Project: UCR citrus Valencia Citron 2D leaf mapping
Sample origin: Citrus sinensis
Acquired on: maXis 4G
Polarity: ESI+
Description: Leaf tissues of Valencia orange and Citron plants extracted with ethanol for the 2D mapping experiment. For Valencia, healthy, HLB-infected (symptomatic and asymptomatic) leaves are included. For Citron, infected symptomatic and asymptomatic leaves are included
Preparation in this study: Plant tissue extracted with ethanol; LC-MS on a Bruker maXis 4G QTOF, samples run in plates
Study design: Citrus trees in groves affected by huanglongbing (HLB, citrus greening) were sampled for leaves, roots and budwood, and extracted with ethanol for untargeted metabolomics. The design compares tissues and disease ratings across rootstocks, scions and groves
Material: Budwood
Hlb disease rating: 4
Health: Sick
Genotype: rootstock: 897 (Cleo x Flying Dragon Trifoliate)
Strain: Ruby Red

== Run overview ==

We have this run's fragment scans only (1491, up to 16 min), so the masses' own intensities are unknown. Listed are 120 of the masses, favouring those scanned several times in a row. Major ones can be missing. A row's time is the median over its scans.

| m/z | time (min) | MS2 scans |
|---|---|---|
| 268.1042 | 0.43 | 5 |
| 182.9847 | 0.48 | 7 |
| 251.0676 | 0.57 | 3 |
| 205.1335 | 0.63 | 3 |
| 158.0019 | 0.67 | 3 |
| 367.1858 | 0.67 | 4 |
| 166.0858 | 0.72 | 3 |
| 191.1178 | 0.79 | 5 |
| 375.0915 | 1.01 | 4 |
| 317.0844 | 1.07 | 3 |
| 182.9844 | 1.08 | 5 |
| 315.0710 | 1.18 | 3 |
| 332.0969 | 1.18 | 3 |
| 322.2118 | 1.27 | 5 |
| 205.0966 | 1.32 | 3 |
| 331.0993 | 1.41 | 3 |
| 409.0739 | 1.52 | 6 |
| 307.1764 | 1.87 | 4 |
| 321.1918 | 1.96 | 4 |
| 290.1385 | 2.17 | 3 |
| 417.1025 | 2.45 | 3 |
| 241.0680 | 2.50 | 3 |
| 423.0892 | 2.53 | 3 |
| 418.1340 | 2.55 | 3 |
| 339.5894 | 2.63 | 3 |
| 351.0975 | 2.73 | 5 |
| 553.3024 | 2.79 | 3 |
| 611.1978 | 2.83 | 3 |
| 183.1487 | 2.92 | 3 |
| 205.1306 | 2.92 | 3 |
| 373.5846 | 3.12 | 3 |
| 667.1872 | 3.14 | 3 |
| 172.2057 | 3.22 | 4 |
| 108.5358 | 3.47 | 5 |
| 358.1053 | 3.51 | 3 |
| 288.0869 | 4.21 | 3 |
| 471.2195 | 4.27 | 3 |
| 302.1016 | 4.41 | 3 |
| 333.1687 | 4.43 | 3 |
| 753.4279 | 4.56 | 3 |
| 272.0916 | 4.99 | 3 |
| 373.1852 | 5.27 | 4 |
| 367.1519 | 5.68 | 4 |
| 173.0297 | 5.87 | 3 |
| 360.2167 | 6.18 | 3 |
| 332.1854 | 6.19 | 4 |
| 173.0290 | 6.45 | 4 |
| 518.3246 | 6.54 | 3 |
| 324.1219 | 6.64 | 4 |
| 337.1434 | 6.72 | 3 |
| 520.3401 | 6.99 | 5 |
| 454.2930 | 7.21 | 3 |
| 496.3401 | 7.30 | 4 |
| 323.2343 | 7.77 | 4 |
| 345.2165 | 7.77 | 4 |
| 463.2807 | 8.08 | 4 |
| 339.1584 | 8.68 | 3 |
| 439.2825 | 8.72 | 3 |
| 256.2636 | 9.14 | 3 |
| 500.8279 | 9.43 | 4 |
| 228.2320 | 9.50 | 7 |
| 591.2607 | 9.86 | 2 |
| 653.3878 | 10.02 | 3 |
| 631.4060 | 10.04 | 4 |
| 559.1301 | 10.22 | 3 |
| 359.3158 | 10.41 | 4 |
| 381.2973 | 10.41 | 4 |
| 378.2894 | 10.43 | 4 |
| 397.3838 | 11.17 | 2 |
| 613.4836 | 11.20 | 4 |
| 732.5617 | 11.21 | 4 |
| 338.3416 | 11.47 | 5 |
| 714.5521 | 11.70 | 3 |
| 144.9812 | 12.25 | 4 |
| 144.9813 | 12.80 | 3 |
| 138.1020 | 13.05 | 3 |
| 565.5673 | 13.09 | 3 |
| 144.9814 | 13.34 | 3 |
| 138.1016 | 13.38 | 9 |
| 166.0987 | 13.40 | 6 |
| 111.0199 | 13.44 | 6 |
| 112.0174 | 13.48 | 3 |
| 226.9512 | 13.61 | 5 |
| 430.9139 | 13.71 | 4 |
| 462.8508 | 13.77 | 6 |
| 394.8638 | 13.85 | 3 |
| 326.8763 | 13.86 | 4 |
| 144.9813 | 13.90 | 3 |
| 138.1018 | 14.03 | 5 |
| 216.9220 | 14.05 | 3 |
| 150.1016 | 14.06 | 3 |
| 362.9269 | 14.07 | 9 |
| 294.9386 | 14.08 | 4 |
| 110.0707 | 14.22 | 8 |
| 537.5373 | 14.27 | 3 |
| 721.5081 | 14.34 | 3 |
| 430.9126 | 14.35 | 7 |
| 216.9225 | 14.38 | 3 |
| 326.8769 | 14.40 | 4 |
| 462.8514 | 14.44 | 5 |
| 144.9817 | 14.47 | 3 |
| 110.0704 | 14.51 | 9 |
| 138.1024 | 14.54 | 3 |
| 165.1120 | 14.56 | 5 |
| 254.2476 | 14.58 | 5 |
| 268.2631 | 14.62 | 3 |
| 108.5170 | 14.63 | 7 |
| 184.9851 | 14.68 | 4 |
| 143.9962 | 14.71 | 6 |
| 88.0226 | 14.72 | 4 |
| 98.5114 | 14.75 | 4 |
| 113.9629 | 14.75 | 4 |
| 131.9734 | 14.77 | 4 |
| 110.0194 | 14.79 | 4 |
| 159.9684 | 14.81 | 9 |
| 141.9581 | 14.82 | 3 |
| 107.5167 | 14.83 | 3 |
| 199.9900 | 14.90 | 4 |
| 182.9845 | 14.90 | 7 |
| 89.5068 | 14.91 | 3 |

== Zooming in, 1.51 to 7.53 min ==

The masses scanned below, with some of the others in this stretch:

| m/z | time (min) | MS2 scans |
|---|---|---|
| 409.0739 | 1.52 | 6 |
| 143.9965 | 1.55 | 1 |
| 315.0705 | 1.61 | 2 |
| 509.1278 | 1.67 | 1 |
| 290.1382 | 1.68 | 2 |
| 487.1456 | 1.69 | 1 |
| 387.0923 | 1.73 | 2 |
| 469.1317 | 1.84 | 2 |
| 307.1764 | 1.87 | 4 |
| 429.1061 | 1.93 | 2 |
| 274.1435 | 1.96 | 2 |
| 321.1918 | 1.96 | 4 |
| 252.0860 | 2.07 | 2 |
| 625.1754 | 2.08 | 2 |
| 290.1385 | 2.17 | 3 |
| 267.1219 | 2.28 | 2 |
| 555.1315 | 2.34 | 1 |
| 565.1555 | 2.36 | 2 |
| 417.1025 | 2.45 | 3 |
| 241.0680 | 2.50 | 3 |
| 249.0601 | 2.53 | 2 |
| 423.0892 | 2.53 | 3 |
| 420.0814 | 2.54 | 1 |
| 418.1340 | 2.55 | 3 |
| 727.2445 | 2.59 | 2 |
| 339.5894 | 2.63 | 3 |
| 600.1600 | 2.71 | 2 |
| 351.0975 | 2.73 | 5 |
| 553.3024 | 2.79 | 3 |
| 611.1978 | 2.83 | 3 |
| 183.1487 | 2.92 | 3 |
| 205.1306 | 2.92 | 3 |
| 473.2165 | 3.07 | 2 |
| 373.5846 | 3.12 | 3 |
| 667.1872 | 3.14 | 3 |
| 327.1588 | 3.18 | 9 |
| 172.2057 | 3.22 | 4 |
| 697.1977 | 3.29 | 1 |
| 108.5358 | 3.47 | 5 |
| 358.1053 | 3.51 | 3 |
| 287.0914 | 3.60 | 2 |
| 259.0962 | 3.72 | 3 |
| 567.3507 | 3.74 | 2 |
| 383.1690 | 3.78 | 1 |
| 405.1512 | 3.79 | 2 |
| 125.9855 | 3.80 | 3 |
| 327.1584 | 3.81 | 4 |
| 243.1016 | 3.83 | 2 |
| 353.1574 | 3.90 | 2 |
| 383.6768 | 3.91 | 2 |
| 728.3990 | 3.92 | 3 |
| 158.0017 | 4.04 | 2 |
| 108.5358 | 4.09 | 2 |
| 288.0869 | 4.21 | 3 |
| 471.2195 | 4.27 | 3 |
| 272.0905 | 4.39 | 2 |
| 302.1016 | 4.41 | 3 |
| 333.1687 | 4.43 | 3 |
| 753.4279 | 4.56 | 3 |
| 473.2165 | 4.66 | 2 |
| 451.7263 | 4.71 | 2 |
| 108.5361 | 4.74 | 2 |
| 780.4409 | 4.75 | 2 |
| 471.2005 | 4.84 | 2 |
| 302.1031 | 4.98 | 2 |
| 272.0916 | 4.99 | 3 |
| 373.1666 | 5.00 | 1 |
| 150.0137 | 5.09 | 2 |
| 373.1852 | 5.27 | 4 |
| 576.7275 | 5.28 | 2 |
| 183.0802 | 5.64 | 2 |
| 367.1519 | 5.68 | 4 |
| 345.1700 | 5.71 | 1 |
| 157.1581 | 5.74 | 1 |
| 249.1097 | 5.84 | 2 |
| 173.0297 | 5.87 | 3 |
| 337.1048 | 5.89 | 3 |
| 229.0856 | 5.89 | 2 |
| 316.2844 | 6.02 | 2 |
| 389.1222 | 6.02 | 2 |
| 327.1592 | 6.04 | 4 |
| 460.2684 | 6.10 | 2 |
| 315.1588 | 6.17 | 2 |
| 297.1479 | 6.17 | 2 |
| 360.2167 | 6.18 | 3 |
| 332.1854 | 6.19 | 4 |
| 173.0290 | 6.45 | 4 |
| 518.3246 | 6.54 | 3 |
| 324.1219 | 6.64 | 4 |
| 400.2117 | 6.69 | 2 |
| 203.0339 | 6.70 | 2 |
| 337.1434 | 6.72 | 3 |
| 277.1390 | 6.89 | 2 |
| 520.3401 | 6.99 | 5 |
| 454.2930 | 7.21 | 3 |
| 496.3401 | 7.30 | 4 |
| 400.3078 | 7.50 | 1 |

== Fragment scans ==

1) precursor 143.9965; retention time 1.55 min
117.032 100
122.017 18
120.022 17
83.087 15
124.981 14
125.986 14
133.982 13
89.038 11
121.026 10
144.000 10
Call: Precursor loses H2O to 125.986.

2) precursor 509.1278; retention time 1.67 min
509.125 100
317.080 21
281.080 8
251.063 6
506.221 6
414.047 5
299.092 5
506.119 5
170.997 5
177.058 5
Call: Best ion formula, uncertain: C21H26NaO13+. Another ion of the same compound would help confirm this.

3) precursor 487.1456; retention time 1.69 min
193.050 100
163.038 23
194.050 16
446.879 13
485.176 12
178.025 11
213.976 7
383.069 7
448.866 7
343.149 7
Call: Best ion formula, uncertain: C21H27O13+.
Assigned peaks:
163.038 C9H7O3+
193.050 C10H9O4+
Ranked candidates for C21H26O13 [M+H]+:
12% Fabiatrin, COc1cc2ccc(=O)oc2cc1OC1OC(COC2OCC(O)C(O)C2O)C(O)C(O)C1O
88% other

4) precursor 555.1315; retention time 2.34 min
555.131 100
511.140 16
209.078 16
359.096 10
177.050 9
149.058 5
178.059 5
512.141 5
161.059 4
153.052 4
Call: Best ion formula, uncertain: C22H28NaO15+.
Assigned peaks:
153.052 C6H10NaO3+
161.059 C10H9O2+
209.078 C9H14NaO4+
511.140 C21H28NaO13+ loss of CO2
555.131 precursor

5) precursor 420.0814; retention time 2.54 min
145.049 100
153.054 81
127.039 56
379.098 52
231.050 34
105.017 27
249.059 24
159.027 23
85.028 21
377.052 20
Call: Candidate ion formulas, none certain: C22H12F2N3O4+, score 0.50; C19H13F3N3O5+, score 0.48. Fragments with one fitting formula: 105.017 C3H5O4+.

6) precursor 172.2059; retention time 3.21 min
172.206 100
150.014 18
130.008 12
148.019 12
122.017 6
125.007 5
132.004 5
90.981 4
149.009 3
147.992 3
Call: Best ion formula, uncertain: C11H26N+.

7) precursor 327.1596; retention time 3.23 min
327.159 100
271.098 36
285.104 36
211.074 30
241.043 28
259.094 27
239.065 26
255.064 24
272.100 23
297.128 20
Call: Best ion formula, uncertain: C20H23O4+.

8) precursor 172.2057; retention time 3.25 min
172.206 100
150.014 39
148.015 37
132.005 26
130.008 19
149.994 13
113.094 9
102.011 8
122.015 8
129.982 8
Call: Best ion formula, uncertain: C11H26N+. Much of the strong signal is not assigned to this ion.

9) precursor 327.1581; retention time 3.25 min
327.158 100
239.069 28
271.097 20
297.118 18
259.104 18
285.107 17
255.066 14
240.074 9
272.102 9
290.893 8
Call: Best ion formula, uncertain: C20H23O4+.

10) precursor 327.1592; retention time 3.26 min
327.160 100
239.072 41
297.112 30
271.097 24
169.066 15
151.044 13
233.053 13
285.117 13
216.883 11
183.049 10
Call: Best ion formula, uncertain: C20H23O4+.

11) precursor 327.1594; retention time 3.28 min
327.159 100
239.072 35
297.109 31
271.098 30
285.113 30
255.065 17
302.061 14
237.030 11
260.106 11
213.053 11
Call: Best ion formula, uncertain: C20H23O4+.

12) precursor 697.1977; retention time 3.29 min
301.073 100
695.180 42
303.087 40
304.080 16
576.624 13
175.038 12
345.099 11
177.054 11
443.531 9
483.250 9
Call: Best ion formula, uncertain: C31H37O18+.
Assigned peaks:
175.038 C10H7O3+
177.054 C10H9O3+
301.073 C16H13O6+
303.087 C16H15O6+
345.099 C18H17O7+

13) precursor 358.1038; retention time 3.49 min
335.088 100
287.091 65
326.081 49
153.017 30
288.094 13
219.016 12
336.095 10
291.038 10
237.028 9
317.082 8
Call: Reads as metal adduct ion.

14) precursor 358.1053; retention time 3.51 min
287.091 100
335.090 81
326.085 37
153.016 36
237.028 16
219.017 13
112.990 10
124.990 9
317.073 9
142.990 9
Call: Reads as metal adduct ion.

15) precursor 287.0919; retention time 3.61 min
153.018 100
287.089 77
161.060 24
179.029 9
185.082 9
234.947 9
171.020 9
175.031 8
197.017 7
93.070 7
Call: [M+H]+ of C16H14O5; a weak lead is isosakuranetin, COc1ccc(C2CC(=O)c3c(O)cc(O)cc3O2)cc1 or something close to it. Class: Flavonoids.
Assigned peaks:
93.070 C7H9+
153.018 C7H5O4+
161.060 C10H9O2+
287.089 precursor
Ranked candidates for C16H14O5 [M+H]+:
25% isosakuranetin, COc1ccc(C2CC(=O)c3c(O)cc(O)cc3O2)cc1
75% other

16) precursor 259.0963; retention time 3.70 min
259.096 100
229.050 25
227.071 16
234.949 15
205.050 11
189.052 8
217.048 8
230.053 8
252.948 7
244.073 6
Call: The ion is C15H15O4+.

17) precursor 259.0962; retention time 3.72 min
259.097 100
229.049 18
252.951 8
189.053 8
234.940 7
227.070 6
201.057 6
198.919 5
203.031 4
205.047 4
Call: Best ion formula, uncertain: C15H15O4+.

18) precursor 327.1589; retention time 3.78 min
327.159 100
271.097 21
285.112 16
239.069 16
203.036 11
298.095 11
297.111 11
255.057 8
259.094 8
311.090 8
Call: C20H23O4+; most likely C20H22O4 as [M+H]+. No structure assigned.

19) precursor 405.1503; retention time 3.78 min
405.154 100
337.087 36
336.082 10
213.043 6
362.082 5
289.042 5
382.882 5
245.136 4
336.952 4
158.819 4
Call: Best ion formula, uncertain: C19H26NaO8+. This scan alone may not settle the call.
Assigned peaks:
337.087 C14H18NaO8+ loss of C5H8
405.154 precursor

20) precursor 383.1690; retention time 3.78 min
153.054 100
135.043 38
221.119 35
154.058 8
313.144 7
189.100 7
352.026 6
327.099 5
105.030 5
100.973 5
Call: Best ion formula, uncertain: C19H27O8+. Another ion of the same compound would help confirm this.
Assigned peaks:
135.043 C8H7O2+
153.054 C8H9O3+
221.119 C13H17O3+

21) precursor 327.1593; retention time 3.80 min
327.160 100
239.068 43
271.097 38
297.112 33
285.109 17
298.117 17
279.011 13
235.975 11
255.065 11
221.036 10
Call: The ion is C20H23O4+.

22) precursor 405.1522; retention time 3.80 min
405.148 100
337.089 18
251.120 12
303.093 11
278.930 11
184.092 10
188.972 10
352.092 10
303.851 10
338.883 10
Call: Best ion formula, uncertain: C19H26NaO8+. This scan alone may not settle the call.

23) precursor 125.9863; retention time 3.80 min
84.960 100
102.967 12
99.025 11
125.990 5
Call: Probably not a sample metabolite as such: calcium adduct ion, CaC3H4NO2+. This scan alone may not settle the call.

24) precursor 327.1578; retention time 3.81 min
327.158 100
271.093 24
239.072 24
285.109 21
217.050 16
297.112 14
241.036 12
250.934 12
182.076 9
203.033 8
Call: Best ion formula, uncertain: C20H23O4+. This scan alone may not settle the call.

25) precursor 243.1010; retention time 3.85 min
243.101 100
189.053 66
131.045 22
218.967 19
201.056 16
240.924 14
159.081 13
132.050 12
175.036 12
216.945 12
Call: C15H15O3+; most likely C15H14O3 as [M+H]+. No structure assigned.

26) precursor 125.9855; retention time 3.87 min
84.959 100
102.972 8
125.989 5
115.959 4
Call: Probably not a sample metabolite as such: calcium adduct ion, CaC3H4NO2+.

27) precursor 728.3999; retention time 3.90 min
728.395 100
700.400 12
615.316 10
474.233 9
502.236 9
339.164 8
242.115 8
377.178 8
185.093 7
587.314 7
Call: Best ion formula, uncertain: C36H54N7O9+.
Assigned peaks:
185.093 C8H13N2O3+
700.400 C35H54N7O8+ loss of CO
728.395 precursor
Ranked candidates for C36H53N7O9 [M+H]+:
14% CC(C)CC1NC(=O)C(Cc2ccc(O)cc2)NC(=O)CNC(=O)C(CO)NC(=O)C2CCCN2C(=O)C2CCCN2C(=O)C(CC(C)C)NC1=O
86% other

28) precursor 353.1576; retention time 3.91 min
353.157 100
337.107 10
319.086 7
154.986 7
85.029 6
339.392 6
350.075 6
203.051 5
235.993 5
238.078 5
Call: Best ion formula, uncertain: C16H26NaO7+. This scan alone may not settle the call.

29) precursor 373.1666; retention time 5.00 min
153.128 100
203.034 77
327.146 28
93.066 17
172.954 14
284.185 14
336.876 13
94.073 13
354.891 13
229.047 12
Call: Best ion formula, uncertain: C21H25O6+.
Assigned peaks:
153.128 C10H17O+
203.034 C11H7O4+
229.047 C13H9O4+
Ranked candidates for C21H24O6 [M+H]+:
32% 6',7'-Dihydroxybergamottin, CC(=CCOc1c2ccoc2cc2oc(=O)ccc12)CCC(O)C(C)(C)O
9% CC(=CCOc1c2occc2cc2ccc(=O)oc12)CCC(O)C(C)(C)O
5% CC(=CCOc1cc(=O)oc2cc3occc3cc12)CCC(O)C(C)(C)O
54% other

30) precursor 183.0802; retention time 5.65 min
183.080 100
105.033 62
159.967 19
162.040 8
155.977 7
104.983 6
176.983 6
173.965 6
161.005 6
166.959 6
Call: [M+H]+ of C13H10O; best candidate, uncertain: Benzophenone, O=C(c1ccccc1)c1ccccc1. Class: Benzene and substituted derivatives.
Assigned peaks:
105.033 C7H5O+ loss of C6H6
Ranked candidates for C13H10O [M+H]+:
57% Benzophenone, O=C(c1ccccc1)c1ccccc1
43% other

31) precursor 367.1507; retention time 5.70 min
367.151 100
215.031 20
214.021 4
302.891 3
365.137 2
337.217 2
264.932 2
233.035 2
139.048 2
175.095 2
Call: C20H24NaO5+; most likely C20H24O5 as [M+Na]+. No structure assigned.
Assigned peaks:
175.095 C8H15O4+
215.031 C10H8NaO4+
367.151 precursor

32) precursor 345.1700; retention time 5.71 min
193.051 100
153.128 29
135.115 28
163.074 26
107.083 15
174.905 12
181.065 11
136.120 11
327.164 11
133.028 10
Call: Appears at about the same time as scan 31, and the two masses fit one molecule, C20H24O5, as [M+Na]+ there and [M+H]+ here. That would make the ion C20H25O5+.
Assigned peaks:
133.028 C8H5O2+
153.128 C10H17O+
163.074 C10H11O2+
181.065 C13H9O+
193.051 C10H9O4+

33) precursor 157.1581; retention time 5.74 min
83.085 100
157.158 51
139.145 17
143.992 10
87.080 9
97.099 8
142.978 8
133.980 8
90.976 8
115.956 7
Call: [M+H]+ of C10H20O; best candidate, uncertain: Menthol(-), CC1CCC(C(C)C)C(O)C1. This scan alone may not settle the call.
Assigned peaks:
83.085 C6H11+ loss of C4H10O
87.080 C5H11O+ loss of C5H10
157.158 precursor
Ranked candidates for C10H20O [M+H]+:
64% Menthol(-), CC1CCC(C(C)C)C(O)C1
6% Decanal, CCCCCCCCCC=O
4% 2-Decanone, CCCCCCCCC(C)=O
26% other

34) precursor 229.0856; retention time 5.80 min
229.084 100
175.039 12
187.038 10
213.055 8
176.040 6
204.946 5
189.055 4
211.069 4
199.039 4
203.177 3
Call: The ion is C14H13O3+.

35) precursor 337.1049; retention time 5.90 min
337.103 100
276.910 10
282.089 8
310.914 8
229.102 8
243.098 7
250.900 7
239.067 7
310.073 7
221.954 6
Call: Best ion formula, uncertain: C18H18NaO5+. Another ion of the same compound would help confirm this.

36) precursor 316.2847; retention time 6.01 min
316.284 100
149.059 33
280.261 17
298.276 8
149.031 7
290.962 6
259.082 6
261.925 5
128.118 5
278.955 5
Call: Best ion formula, uncertain: C18H38NO3+.

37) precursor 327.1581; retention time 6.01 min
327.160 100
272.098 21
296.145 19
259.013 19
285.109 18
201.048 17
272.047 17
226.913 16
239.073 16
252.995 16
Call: Best ion formula, uncertain: C20H23O4+. This scan alone may not settle the call. Much of the strong signal is not assigned to this ion.

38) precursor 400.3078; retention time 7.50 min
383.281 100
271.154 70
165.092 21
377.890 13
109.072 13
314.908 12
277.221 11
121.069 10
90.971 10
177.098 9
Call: [M+NH4]+ of C22H38O5; best candidate, uncertain: Triton X-45(n=4), CC(C)(C)CC(C)(C)c1ccc(OCCOCCOCCOCCO)cc1. Class: Benzene and substituted derivatives. This scan alone may not settle the call.
Assigned peaks:
165.092 C10H13O2+
271.154 C14H23O5+
383.281 C22H39O5+ loss of NH3
Ranked candidates for C22H38O5 [M+NH4]+:
65% Triton X-45(n=4), CC(C)(C)CC(C)(C)c1ccc(OCCOCCOCCOCCO)cc1
35% other

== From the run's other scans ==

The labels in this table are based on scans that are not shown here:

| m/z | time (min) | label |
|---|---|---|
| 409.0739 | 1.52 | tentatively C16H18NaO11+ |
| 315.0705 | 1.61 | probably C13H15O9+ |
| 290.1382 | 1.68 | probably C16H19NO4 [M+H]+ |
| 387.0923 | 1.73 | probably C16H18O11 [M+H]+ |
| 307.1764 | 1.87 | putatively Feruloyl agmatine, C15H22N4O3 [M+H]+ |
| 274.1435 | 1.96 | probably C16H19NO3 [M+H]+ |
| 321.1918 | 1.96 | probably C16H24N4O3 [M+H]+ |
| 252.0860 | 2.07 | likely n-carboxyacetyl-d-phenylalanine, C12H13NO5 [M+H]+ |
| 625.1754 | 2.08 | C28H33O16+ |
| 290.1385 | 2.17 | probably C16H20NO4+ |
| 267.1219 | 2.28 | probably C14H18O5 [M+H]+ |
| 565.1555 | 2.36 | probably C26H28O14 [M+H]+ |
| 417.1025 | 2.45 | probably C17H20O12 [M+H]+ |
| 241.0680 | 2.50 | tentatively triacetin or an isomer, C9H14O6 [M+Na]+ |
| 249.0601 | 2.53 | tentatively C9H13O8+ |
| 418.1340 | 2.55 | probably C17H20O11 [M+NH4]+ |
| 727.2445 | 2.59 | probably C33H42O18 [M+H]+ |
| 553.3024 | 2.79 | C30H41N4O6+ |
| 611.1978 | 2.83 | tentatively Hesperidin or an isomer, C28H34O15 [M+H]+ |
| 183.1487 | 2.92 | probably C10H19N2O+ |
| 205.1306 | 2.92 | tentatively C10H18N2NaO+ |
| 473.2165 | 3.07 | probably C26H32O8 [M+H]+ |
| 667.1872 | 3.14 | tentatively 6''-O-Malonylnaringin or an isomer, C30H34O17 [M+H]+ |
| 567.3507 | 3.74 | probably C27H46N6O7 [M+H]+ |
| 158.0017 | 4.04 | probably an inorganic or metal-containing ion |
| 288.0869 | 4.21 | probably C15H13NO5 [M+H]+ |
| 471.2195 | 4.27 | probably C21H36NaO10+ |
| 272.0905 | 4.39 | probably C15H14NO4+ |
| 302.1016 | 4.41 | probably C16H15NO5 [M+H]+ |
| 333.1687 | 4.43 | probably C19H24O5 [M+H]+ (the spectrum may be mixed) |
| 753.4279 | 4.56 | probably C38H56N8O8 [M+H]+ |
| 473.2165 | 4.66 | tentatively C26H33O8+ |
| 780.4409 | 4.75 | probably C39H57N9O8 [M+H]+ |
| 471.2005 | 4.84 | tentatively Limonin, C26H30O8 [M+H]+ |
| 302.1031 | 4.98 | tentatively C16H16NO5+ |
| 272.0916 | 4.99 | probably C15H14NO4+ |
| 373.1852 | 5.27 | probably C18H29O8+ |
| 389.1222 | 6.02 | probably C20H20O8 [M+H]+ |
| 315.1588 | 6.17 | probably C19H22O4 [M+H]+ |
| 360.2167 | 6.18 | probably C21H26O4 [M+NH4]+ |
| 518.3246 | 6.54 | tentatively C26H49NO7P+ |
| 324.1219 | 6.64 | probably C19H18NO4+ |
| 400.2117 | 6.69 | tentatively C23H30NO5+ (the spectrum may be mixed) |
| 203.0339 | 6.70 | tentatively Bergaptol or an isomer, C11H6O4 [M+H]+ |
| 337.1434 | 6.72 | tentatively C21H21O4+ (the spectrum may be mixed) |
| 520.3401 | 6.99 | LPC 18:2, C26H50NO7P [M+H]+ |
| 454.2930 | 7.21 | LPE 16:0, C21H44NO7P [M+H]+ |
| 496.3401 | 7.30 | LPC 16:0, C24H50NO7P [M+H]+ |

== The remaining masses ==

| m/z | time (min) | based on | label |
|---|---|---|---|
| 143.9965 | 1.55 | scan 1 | unknown |
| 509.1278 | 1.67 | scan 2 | tentatively C21H26NaO13+ |
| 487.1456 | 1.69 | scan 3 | tentatively C21H27O13+ |
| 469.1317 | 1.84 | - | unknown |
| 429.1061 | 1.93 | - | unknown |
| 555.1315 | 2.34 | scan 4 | tentatively C22H28NaO15+ |
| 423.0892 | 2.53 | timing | probably [M+Na]+ of the molecule that gives 418.1340 (C17H20O11) |
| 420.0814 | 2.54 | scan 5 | unknown |
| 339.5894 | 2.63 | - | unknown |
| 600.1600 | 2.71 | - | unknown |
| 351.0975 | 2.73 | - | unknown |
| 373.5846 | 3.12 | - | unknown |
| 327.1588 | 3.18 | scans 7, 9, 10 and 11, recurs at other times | tentatively C20H23O4+ (perhaps background, or a peak's tail) |
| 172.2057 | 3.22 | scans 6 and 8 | tentatively C11H26N+ |
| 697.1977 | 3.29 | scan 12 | tentatively C31H37O18+ |
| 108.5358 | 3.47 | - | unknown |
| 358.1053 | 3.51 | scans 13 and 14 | probably a metal adduct ion |
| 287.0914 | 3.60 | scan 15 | tentatively isosakuranetin or an isomer, C16H14O5 [M+H]+ |
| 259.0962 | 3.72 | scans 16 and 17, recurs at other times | probably C15H15O4+ (perhaps background, or a peak's tail) |
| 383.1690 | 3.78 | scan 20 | tentatively C19H27O8+ |
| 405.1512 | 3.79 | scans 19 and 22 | tentatively C19H26NaO8+ |
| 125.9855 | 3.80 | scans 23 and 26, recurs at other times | probably a calcium adduct ion (perhaps background, or a peak's tail) |
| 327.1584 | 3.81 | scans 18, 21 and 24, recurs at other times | probably C20H22O4 [M+H]+ (perhaps background, or a peak's tail) |
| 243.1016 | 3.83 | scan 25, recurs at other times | probably C15H14O3 [M+H]+ (perhaps background, or a peak's tail) |
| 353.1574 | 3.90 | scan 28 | tentatively C16H26NaO7+ |
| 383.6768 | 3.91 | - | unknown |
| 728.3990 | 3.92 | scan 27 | tentatively C36H54N7O9+ |
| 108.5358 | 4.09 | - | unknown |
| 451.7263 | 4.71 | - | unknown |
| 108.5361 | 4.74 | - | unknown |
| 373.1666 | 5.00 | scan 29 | tentatively C21H25O6+ |
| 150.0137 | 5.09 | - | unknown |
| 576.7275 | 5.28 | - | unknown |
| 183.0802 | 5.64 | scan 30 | tentatively Benzophenone, C13H10O [M+H]+, usually a lab contaminant |
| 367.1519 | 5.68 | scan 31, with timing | probably [M+Na]+ of the molecule that gives 345.1700 (C20H24O5) |
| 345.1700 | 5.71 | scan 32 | probably C20H24O5 [M+H]+ |
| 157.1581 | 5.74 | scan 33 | tentatively Menthol(-), C10H20O [M+H]+ |
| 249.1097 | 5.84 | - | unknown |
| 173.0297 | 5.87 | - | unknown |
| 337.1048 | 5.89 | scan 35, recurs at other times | tentatively C18H18NaO5+ (perhaps background, or a peak's tail) |
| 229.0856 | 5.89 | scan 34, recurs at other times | probably C14H13O3+ (perhaps background, or a peak's tail) |
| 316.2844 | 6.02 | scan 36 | tentatively C18H38NO3+ |
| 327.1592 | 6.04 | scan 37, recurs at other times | tentatively C20H23O4+ (the spectrum may be mixed) (perhaps background, or a peak's tail) |
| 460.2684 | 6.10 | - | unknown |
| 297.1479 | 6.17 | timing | probably [M+H-H2O]+ of the molecule that gives 315.1588 (C19H22O4) |
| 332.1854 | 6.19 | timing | probably [M+NH4]+ of the molecule that gives 315.1588 (C19H22O4) |
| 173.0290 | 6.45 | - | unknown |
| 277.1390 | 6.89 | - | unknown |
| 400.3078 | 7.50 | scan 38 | tentatively Triton X-45(n=4), C22H38O5 [M+NH4]+, usually a lab contaminant |

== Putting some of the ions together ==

- At 2.55 min, 2 masses probably come from one molecule, C17H20O11: 418.1340 [M+NH4]+ and 423.0892 [M+Na]+.
- At 5.71 min, 2 masses probably come from one molecule, C20H24O5: 345.1700 [M+H]+ and 367.1519 [M+Na]+.
- At 6.17 min, 3 masses probably come from one molecule, C19H22O4: 315.1588 [M+H]+, 332.1854 [M+NH4]+ and 297.1479 [M+H-H2O]+.